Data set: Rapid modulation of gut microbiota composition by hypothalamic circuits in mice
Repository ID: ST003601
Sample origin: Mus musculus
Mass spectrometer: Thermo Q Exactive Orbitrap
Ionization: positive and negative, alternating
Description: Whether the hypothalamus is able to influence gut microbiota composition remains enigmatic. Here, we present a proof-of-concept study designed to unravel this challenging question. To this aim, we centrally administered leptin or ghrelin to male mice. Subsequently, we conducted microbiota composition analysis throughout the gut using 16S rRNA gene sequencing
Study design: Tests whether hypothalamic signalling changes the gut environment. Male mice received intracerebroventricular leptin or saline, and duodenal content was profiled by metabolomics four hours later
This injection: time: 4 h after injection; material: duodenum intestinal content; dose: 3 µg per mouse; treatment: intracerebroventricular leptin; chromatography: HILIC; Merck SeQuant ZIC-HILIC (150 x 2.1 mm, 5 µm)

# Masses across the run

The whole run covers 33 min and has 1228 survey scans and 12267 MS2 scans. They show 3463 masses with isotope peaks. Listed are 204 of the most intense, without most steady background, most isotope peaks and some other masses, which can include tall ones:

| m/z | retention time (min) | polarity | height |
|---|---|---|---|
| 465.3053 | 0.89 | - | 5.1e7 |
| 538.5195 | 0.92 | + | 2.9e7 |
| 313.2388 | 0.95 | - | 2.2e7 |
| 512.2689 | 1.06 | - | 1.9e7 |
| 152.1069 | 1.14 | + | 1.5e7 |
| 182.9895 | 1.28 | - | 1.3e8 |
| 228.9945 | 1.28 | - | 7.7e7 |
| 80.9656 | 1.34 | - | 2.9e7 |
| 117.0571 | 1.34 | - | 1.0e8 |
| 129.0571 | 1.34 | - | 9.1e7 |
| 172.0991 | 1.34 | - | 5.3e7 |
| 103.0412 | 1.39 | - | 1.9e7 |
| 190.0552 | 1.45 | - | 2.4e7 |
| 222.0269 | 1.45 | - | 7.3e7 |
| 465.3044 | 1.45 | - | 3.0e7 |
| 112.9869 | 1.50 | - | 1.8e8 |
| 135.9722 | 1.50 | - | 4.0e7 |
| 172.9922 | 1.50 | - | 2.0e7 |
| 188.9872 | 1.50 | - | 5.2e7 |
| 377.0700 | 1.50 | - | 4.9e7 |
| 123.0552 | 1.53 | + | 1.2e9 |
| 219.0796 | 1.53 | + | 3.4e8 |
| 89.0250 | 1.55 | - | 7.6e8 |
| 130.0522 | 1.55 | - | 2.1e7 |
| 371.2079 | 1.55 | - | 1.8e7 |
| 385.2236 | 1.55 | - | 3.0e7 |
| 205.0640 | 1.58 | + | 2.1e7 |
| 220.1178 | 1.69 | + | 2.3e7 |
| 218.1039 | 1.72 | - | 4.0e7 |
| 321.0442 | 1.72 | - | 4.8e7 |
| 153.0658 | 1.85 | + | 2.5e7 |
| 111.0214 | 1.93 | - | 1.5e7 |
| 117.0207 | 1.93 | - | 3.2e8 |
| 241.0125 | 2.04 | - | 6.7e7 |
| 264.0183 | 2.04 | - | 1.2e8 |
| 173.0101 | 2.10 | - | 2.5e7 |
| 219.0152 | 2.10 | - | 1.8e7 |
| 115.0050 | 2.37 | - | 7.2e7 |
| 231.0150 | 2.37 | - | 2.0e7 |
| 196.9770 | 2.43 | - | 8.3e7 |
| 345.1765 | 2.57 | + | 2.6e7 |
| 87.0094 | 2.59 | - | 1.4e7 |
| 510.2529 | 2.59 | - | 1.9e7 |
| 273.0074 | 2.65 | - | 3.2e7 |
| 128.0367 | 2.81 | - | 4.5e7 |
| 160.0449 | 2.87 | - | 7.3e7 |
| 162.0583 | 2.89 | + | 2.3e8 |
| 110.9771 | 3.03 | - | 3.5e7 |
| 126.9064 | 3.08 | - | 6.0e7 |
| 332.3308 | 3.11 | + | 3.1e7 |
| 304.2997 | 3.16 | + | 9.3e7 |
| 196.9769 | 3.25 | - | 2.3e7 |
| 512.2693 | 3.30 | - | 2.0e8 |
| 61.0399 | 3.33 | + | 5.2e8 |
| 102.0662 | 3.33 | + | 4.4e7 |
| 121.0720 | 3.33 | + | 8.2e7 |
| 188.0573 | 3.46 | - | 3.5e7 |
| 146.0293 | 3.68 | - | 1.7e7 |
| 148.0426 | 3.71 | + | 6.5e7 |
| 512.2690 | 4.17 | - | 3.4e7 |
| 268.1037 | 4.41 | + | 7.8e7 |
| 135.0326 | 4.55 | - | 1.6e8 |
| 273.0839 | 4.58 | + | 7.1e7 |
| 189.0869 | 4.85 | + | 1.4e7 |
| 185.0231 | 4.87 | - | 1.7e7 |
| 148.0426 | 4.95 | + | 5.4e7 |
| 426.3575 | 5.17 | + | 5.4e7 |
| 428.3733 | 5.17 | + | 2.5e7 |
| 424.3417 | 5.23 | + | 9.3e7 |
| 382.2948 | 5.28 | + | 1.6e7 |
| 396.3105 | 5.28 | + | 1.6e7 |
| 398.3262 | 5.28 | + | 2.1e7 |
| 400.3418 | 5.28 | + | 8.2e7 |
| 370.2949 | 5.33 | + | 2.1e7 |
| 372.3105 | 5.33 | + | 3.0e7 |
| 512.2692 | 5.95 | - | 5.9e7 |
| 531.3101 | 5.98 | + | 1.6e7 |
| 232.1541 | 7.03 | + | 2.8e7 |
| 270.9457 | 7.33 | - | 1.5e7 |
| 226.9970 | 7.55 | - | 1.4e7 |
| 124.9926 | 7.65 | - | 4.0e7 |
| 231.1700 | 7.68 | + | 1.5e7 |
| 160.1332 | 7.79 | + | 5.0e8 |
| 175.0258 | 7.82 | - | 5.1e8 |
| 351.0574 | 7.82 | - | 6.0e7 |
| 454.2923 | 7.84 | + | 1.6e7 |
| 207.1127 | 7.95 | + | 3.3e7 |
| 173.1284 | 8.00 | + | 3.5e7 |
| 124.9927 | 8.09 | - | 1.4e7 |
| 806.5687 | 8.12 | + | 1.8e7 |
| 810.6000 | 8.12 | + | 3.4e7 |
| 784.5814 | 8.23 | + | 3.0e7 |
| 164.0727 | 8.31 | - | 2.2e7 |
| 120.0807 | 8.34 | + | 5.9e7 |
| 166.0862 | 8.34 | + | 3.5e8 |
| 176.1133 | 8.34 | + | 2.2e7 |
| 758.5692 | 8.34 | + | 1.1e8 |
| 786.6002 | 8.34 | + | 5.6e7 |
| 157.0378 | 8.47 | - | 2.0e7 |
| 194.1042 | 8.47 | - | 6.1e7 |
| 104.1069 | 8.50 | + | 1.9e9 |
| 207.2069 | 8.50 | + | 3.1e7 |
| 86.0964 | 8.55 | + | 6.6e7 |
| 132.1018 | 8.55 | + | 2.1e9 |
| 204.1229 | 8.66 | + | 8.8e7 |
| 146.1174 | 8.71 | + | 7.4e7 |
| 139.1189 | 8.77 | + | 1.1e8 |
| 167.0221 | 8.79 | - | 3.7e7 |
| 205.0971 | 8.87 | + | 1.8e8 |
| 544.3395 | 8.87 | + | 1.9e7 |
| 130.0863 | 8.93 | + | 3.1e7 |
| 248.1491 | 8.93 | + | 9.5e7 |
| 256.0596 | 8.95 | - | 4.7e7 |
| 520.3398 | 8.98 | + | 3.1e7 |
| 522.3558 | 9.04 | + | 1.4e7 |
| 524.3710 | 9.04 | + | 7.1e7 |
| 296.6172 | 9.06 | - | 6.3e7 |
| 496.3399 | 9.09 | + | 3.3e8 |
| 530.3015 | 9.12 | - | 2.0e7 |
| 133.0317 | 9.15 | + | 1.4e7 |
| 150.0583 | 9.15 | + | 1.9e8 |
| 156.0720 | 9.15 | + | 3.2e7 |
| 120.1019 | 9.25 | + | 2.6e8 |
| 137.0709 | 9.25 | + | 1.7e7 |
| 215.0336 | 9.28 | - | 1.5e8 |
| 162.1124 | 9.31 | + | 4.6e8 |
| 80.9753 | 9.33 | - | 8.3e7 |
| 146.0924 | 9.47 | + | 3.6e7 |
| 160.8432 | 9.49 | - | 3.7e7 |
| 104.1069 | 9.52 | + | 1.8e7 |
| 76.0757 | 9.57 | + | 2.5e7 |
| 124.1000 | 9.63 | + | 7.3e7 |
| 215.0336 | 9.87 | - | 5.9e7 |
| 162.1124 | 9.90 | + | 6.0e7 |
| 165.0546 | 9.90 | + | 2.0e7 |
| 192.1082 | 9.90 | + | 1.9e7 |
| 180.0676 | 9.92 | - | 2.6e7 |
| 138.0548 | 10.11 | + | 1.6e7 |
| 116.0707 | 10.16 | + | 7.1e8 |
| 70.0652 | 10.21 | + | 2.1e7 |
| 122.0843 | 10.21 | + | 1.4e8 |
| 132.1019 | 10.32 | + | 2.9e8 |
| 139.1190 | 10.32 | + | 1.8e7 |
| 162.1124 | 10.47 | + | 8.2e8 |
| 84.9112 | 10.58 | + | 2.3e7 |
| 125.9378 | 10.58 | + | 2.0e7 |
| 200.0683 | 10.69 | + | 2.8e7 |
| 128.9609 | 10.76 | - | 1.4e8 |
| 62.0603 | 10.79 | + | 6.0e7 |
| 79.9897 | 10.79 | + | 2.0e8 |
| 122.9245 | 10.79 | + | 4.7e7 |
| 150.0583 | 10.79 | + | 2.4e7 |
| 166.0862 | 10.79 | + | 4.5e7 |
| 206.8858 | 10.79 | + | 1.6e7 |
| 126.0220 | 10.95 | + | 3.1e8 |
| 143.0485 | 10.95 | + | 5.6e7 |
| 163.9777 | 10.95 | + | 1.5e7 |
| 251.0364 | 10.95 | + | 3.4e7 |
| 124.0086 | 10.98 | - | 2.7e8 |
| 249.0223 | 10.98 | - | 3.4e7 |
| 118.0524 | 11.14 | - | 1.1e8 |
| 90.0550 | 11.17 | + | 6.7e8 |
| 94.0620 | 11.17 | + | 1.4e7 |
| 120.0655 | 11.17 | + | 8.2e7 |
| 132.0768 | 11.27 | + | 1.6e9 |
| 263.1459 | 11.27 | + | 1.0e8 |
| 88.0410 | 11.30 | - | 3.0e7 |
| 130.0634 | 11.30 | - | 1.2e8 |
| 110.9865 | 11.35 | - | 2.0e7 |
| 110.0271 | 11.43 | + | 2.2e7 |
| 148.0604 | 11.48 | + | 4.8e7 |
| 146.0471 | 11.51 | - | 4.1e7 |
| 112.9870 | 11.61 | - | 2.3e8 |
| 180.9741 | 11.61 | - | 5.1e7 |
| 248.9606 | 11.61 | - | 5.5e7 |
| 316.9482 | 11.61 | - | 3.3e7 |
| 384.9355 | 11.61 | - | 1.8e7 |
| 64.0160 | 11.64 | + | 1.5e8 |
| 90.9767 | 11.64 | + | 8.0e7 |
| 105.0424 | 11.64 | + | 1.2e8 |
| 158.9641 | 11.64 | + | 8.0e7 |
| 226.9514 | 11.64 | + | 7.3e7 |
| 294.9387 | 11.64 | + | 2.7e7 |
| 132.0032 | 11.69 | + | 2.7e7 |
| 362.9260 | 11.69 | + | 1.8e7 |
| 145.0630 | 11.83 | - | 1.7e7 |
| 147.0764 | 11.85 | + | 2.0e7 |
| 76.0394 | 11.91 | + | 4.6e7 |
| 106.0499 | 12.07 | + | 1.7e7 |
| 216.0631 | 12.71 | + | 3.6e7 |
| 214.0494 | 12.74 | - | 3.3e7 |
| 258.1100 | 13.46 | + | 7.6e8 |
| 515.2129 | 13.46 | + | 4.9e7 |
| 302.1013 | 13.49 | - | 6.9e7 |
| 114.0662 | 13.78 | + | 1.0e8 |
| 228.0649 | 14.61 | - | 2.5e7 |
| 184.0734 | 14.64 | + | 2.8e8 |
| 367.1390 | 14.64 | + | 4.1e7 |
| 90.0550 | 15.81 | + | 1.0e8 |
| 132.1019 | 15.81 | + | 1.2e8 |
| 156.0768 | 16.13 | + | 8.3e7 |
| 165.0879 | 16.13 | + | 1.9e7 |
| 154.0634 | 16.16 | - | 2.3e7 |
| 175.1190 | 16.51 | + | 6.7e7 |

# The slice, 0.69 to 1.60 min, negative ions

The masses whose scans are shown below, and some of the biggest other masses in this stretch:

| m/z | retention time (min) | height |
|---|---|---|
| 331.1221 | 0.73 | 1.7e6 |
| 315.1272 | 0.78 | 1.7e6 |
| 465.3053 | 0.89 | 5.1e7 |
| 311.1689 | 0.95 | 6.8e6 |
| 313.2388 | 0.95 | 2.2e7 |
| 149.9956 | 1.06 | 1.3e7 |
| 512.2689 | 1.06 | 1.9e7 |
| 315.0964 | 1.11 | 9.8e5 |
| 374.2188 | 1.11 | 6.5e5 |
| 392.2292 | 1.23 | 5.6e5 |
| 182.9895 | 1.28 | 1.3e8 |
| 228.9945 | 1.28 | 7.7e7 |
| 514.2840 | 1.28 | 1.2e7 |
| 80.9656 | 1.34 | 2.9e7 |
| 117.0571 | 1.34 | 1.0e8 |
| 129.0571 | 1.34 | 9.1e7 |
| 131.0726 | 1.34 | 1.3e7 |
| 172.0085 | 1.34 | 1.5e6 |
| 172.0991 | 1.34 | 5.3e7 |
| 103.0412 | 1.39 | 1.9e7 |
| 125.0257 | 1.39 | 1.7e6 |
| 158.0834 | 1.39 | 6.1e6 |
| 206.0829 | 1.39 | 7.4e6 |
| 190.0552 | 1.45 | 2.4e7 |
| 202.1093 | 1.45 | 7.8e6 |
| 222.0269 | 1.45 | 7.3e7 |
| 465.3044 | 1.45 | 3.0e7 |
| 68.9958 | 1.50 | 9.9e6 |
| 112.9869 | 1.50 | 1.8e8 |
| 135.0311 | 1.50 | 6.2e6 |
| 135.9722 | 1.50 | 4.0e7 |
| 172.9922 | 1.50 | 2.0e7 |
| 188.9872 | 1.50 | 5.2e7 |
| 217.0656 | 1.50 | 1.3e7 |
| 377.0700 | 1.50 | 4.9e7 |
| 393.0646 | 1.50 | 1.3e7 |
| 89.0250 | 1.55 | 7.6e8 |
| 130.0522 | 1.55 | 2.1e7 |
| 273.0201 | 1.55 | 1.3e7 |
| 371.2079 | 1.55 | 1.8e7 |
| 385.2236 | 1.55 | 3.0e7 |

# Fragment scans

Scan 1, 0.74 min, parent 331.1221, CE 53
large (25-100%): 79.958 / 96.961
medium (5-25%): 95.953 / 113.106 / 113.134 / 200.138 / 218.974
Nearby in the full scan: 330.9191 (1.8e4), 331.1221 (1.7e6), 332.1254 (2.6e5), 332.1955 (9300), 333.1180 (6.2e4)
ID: Likely formula C15H24O6S ([M-H]-, ion C15H23O6S-).

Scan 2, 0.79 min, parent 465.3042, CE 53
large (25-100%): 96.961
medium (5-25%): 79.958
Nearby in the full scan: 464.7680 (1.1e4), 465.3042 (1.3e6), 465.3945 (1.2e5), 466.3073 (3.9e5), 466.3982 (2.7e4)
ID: [M-H]- of C27H46O4S; probably cholesterol sulfate, CC(C)CCCC(C)C1CCC2C3CC=C4CC(OS(=O)(=O)O)CCC4(C)C3CCC12C or a near isomer. A better scan would help confirm this. Estimated probability 0.79.
Peak formulas, by exact mass:
96.961 = HO4S-
Structure candidates for C27H46O4S [M-H]-, most likely first:
cholesterol sulfate, CC(C)CCCC(C)C1CCC2C3CC=C4CC(OS(=O)(=O)O)CCC4(C)C3CCC12C, p=0.46
other, p=0.54

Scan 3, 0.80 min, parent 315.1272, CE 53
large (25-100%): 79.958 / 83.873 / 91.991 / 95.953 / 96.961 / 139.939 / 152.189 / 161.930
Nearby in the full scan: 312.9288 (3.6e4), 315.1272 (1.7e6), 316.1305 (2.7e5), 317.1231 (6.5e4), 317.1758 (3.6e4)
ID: The ion is C15H23O5S-. A better scan would help confirm this. Estimated probability 0.97.
Peak formulas, by exact mass:
96.961 = HO4S-

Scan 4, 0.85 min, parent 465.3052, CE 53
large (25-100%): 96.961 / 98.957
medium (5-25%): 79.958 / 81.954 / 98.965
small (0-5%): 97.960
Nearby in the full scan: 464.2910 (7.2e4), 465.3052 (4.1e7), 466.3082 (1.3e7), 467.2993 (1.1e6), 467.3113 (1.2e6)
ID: Best ion formula, uncertain: C27H45O4S-. Some main peaks are unassigned, so the spectrum may be mixed.

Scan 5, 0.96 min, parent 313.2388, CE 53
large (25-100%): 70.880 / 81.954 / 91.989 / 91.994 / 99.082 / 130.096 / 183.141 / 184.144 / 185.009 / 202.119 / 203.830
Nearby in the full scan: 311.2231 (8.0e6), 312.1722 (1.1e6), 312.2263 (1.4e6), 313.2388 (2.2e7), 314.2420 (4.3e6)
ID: Best ion formula, uncertain: C18H33O4-. This ion alone may not settle the call. Some main peaks are unassigned, so the spectrum may be mixed.

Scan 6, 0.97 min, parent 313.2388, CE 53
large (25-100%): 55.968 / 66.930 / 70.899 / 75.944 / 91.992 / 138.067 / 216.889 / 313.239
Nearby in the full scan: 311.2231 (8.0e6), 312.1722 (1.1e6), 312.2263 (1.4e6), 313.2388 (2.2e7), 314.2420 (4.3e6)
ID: Best ion formula, uncertain: C18H33O4-. This ion alone may not settle the call. Some main peaks are unassigned, so the spectrum may be mixed.

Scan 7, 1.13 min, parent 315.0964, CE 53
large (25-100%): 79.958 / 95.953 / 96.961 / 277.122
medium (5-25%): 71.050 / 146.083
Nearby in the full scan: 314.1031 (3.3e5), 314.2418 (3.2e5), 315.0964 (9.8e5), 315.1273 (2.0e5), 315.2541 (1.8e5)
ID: By mass alone: 146.083 C6H12NO3-, 71.050 C4H7O-. No confident formula. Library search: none.

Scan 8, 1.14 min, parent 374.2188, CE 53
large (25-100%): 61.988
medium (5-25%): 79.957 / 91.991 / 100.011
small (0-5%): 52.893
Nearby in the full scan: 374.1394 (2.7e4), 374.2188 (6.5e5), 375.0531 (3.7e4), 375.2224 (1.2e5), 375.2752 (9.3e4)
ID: Tentative formulas, best first: C18H32NO7- 0.67. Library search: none.

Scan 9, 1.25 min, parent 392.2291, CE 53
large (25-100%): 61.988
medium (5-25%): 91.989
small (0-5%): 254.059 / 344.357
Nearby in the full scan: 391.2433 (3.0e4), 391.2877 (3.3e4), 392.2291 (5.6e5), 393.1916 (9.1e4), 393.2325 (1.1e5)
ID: Best ion formula, uncertain: C18H34NO8-. Estimated probability 0.81.

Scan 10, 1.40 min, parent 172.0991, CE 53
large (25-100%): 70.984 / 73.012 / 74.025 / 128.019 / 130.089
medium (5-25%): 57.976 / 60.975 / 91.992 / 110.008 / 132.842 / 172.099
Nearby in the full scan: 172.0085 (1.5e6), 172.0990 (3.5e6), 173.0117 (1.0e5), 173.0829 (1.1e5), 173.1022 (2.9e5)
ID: Losses from the precursor: C2H2O to 130.089. By mass alone: 74.025 C2H4NO2-. No confident formula. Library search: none.

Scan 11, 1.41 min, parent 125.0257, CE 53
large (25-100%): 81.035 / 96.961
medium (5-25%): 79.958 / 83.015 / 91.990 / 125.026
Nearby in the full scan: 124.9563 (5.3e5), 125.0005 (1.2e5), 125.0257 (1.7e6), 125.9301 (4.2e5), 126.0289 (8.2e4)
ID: Losses from the precursor: CO2 to 81.035. By mass alone: 81.035 C5H5O-. No confident formula. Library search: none.

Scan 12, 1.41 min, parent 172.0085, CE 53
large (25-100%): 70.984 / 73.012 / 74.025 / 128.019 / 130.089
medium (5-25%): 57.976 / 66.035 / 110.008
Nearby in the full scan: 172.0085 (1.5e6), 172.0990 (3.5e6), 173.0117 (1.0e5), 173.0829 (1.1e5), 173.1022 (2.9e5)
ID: Losses from the precursor: CO2 to 128.019. By mass alone: 74.025 C2H4NO2-, 66.035 C4H4N-. No confident formula. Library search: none. The spectrum may be mixed.

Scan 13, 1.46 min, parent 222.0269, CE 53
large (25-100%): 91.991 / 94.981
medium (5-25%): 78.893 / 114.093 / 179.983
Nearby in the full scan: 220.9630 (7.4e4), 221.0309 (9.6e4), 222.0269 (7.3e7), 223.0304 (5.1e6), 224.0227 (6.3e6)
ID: Likely inorganic or metal-containing ion. Estimated probability 0.65.

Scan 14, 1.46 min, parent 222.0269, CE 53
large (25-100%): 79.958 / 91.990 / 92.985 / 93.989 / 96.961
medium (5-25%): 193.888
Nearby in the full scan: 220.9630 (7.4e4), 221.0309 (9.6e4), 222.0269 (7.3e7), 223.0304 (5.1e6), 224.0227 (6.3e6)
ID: Likely inorganic or metal-containing ion. Estimated probability 0.80.

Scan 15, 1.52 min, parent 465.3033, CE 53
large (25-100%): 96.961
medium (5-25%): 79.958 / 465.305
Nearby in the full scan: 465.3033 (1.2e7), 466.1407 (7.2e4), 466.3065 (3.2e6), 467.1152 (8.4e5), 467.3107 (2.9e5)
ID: [M-H]- of C27H46O4S; probably cholesterol sulfate, CC(C)CCCC(C)C1CCC2C3CC=C4CC(OS(=O)(=O)O)CCC4(C)C3CCC12C or a near isomer. Estimated probability 0.79. Likely class: Steroids and steroid derivatives. A better scan would help confirm this.
Peak formulas, by exact mass:
465.305 = C27H45O4S- precursor
96.961 = HO4S-
Structure candidates for C27H46O4S [M-H]-, most likely first:
cholesterol sulfate, CC(C)CCCC(C)C1CCC2C3CC=C4CC(OS(=O)(=O)O)CCC4(C)C3CCC12C, p=0.42
other, p=0.58

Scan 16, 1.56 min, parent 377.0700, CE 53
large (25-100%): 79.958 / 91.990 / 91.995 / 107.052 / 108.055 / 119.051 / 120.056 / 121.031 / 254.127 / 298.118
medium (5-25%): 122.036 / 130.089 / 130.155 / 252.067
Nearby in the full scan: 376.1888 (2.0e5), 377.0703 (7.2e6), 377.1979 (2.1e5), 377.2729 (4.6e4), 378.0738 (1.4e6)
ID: Likely formula C18H18O7S ([M-H]-, ion C18H17O7S-). Some main peaks are unassigned, so the spectrum may be mixed.

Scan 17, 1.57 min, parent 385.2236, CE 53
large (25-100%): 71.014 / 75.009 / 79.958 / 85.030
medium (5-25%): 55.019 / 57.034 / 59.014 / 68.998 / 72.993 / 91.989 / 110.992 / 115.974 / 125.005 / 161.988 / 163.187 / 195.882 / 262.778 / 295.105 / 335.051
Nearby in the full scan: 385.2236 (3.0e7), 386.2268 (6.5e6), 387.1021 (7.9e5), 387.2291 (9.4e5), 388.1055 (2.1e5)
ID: Best ion formula, uncertain: C20H33O7-. Estimated probability 0.67.
Peak formulas, by exact mass:
85.030 = C4H5O2-
75.009 = C2H3O3-
72.993 = C2HO3-
71.014 = C3H3O2-
68.998 = C3HO2-
59.014 = C2H3O2-
57.034 = C3H5O-
55.019 = C3H3O-

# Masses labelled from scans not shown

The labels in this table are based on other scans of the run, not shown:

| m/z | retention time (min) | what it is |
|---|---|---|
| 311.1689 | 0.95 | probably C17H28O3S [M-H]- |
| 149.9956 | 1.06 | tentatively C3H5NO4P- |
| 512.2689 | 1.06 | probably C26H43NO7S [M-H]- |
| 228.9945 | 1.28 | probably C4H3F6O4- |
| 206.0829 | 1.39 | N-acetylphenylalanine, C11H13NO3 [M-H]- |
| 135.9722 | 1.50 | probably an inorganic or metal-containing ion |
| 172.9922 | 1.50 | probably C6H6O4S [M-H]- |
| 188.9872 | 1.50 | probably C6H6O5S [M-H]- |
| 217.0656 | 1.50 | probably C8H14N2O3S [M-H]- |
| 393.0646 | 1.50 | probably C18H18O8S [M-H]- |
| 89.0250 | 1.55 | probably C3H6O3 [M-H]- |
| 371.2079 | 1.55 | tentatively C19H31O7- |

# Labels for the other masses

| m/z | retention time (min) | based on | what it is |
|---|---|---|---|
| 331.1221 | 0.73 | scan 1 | probably C15H24O6S [M-H]- |
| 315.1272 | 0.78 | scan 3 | probably C15H23O5S- |
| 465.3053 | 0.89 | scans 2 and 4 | likely cholesterol sulfate or an isomer, C27H46O4S [M-H]- |
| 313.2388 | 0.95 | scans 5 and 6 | tentatively C18H33O4- (the spectrum may be mixed) |
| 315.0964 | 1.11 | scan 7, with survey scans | probably an isotope peak of 313.0995 |
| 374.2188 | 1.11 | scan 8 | unlabelled |
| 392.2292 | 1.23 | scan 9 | tentatively C18H34NO8- |
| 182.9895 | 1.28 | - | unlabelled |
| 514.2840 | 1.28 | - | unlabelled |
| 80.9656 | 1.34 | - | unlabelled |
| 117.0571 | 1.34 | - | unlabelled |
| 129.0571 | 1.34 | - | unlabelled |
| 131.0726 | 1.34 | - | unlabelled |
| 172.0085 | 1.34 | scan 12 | unlabelled |
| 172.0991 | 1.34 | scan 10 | unlabelled |
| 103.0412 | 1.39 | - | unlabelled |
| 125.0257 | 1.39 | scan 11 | unlabelled |
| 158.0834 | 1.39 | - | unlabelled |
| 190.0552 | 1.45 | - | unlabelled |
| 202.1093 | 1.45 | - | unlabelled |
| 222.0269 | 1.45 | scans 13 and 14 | probably an inorganic or metal-containing ion |
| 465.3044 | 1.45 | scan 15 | likely cholesterol sulfate or an isomer, C27H46O4S [M-H]- |
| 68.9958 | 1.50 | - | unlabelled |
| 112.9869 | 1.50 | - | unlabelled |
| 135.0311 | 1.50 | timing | probably [M+HCOO]- of the molecule that gives 89.0250 (C3H6O3) |
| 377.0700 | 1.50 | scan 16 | probably C18H18O7S [M-H]- (the spectrum may be mixed) |
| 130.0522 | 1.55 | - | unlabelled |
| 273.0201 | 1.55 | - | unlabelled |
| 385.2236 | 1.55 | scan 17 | tentatively C20H33O7- |

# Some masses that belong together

- At 1.55 min, 2 masses probably come from one molecule, C3H6O3: 89.0250 [M-H]- and 135.0311 [M+HCOO]-.